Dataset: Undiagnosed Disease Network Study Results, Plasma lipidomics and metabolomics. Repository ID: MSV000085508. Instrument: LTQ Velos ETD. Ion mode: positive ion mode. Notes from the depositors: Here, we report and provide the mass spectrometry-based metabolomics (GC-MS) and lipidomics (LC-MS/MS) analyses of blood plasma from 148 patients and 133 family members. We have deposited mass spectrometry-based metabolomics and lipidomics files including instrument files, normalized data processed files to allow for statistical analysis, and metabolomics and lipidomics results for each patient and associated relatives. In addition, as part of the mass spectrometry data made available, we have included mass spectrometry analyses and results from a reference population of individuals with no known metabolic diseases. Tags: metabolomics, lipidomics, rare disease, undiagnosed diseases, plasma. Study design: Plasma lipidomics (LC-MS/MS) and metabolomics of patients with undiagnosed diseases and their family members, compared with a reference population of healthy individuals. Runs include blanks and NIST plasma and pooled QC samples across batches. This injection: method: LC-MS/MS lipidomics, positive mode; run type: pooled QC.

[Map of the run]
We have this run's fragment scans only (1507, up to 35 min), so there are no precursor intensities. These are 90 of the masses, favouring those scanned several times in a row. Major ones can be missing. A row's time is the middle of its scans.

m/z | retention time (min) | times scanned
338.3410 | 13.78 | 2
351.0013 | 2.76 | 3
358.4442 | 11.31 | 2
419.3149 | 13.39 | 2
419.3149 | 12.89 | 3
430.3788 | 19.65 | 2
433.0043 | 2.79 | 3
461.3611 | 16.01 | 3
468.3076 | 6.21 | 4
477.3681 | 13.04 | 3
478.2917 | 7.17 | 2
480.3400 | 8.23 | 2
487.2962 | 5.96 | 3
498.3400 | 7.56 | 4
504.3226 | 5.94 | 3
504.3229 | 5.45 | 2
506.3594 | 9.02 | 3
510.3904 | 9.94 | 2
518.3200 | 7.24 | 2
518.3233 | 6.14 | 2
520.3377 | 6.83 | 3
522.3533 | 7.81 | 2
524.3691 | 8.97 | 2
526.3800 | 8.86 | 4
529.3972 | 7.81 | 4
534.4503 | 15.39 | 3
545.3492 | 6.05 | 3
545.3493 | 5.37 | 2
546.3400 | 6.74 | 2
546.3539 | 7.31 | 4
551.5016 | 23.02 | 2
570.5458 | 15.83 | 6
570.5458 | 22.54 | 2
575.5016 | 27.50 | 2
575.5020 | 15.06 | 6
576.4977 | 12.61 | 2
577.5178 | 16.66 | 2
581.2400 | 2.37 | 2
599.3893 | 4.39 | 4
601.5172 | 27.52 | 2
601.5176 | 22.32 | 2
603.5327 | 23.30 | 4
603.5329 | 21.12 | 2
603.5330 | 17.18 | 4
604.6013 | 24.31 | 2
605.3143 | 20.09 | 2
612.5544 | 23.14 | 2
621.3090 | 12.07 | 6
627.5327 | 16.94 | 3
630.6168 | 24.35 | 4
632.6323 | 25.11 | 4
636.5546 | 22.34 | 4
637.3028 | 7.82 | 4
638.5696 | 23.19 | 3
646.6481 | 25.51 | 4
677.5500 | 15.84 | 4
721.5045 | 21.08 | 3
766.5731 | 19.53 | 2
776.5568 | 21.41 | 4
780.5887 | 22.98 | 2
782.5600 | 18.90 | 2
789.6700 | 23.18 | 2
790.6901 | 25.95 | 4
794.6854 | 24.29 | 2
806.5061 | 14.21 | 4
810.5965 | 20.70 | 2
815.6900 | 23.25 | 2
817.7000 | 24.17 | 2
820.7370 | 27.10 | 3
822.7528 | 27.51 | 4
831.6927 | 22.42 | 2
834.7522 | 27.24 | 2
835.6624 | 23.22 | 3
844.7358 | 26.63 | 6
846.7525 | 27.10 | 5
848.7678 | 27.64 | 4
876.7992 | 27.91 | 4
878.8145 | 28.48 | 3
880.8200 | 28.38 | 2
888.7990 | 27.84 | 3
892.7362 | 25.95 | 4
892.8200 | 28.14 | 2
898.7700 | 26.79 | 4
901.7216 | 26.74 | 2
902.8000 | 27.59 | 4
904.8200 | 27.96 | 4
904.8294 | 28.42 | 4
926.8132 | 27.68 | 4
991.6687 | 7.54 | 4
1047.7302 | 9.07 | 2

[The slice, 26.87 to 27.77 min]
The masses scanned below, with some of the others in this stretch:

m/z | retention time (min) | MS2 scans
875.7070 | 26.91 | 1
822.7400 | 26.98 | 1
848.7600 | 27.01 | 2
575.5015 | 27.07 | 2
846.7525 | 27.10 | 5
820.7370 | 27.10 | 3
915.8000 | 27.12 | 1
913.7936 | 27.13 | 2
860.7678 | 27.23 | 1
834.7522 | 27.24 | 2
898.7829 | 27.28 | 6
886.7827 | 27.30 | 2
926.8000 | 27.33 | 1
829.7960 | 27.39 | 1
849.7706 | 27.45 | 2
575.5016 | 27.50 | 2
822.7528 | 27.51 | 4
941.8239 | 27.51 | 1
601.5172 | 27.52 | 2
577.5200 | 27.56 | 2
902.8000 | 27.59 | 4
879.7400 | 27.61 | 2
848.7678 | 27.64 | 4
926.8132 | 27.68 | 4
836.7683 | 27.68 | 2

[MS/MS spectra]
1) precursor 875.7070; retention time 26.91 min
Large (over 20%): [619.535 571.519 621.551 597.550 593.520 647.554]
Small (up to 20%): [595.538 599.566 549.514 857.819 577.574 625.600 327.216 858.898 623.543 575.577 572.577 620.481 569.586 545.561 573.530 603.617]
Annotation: Tentative composition C55H96NaO6+. A better scan would help confirm this.

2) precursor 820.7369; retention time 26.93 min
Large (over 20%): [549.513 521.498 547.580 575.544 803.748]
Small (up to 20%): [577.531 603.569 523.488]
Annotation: Ion formula C51H98NO6+; adduct and structure open. A better scan would help confirm this.

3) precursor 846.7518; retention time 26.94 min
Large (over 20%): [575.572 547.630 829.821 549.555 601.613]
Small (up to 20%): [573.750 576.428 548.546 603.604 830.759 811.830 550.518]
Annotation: Tentative composition C53H100NO6+. A better scan would help confirm this.

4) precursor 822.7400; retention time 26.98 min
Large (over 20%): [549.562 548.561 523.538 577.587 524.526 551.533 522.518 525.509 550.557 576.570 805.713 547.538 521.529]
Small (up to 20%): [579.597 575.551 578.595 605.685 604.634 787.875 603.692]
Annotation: Tentative composition C51H98NO6+. The selected precursor is its M+2 isotope peak.

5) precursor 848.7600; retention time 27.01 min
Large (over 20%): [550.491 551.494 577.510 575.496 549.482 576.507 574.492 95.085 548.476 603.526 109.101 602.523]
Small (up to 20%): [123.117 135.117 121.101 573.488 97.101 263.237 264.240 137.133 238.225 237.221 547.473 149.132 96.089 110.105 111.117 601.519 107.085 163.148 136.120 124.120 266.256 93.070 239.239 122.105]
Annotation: Tentative composition C53H100NO6+. The selected precursor is its M+2 isotope peak.

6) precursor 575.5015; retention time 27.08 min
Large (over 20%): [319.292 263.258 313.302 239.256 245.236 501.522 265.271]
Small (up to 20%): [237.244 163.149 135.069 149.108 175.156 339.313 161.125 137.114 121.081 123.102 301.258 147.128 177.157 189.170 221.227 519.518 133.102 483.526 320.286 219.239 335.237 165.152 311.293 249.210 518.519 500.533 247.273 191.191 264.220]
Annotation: Ion formula C37H67O4+; adduct and structure open. A better scan would help confirm this. Some main peaks are unassigned, so the spectrum may be mixed.

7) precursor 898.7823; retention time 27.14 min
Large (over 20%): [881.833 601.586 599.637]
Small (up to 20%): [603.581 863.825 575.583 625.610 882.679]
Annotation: Ion formula C57H104NO6+; adduct and structure open. A better scan would help confirm this. Some main peaks are unassigned, so the spectrum may be mixed.

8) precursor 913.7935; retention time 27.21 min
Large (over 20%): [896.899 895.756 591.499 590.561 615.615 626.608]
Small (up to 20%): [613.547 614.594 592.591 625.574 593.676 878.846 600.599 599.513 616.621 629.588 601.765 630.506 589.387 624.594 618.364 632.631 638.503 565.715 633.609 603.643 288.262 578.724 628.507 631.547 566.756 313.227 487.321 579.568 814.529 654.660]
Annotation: Tentative composition C57H105N2O6+. This ion alone may not settle the call.

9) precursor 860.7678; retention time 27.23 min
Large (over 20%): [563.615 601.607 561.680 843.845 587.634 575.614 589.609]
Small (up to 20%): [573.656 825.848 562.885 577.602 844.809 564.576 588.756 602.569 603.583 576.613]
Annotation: Tentative composition C54H102NO6+.

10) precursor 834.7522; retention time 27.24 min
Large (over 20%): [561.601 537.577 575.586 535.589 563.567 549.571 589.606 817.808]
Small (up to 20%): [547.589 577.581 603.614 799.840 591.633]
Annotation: Ion formula C52H100NO6+; adduct and structure open. A better scan would help confirm this.

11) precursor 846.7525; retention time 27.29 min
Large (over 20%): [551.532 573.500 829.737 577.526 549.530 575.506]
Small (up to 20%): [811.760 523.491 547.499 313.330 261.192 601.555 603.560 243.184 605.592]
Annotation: Tentative composition C53H100NO6+.

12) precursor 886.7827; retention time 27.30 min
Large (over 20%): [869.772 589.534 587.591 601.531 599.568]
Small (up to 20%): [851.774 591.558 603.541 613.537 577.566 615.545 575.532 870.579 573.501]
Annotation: Tentative composition C56H104NO6+. Some main peaks are unassigned, so the spectrum may be mixed.

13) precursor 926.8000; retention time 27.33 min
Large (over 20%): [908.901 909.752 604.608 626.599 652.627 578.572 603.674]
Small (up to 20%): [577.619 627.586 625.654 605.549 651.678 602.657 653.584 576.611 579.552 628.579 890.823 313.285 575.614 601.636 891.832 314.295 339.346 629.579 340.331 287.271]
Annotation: Tentative composition C59H106NO6+. The selected precursor is its M+2 isotope peak.

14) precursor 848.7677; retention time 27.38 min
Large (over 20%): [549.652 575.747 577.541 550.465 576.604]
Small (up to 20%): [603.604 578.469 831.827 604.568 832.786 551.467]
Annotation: Tentative composition C53H102NO6+.

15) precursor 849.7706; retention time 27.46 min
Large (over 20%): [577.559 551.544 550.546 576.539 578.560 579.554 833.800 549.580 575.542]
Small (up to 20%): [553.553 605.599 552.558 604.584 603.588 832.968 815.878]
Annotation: Tentative composition C53H102NO6+. The selected precursor is its M+1 isotope peak.

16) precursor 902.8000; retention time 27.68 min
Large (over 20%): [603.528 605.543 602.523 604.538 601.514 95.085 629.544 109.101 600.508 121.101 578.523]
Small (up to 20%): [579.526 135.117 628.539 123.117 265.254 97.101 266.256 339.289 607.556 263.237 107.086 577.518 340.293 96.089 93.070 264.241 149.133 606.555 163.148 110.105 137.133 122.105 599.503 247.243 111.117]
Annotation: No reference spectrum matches. Formula: undetermined. By mass alone: 163.148 C12H19+, 149.133 C11H17+, 137.133 C10H17+, 135.117 C10H15+, 123.117 C9H15+, 121.101 C9H13+, 111.117 C8H15+, 109.101 C8H13+, 107.086 C8H11+, 97.101 C7H13+, 95.085 C7H11+, 93.070 C7H9+.

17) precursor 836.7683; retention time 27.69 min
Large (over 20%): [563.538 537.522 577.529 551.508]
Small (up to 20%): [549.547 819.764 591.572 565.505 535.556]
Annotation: Likely formula C52H98O6 ([M+NH4]+, ion C52H102NO6+). A better scan would help confirm this.
Peaks: 591.572: C39H75O3+ | 563.538: C37H71O3+ | 537.522: C35H69O3+

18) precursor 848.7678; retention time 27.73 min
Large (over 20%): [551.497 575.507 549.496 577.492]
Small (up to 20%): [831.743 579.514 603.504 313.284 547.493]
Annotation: Ion formula C53H102NO6+; adduct and structure open. A better scan would help confirm this. Some main peaks are unassigned, so the spectrum may be mixed.

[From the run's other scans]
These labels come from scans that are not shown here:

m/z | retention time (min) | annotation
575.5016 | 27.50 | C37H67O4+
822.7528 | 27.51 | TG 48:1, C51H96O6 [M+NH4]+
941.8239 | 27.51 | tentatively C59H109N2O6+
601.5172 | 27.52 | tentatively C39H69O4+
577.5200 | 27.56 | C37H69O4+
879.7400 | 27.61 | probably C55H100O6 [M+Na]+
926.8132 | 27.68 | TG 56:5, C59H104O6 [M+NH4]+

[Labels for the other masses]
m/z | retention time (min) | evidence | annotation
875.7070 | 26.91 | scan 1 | tentatively C55H96NaO6+
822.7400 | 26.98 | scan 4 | perhaps an isotope peak of C51H98NO6+
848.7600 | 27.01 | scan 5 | perhaps an isotope peak of C53H100NO6+
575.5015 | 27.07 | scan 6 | probably C37H67O4+ (the spectrum may be mixed)
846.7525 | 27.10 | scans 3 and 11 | tentatively C53H100NO6+
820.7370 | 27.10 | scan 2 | probably C51H98NO6+
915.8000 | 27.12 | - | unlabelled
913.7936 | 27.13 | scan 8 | tentatively C57H105N2O6+
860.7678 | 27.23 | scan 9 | tentatively C54H102NO6+
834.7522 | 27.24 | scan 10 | probably C52H100NO6+
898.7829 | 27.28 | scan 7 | probably C57H104NO6+ (the spectrum may be mixed)
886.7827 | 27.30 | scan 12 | tentatively C56H104NO6+ (the spectrum may be mixed)
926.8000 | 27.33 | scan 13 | perhaps an isotope peak of C59H106NO6+
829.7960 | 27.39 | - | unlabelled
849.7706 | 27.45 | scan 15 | perhaps an isotope peak of C53H102NO6+
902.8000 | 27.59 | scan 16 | unlabelled
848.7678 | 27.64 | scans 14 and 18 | tentatively C53H102NO6+
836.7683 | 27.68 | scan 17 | probably C52H98O6 [M+NH4]+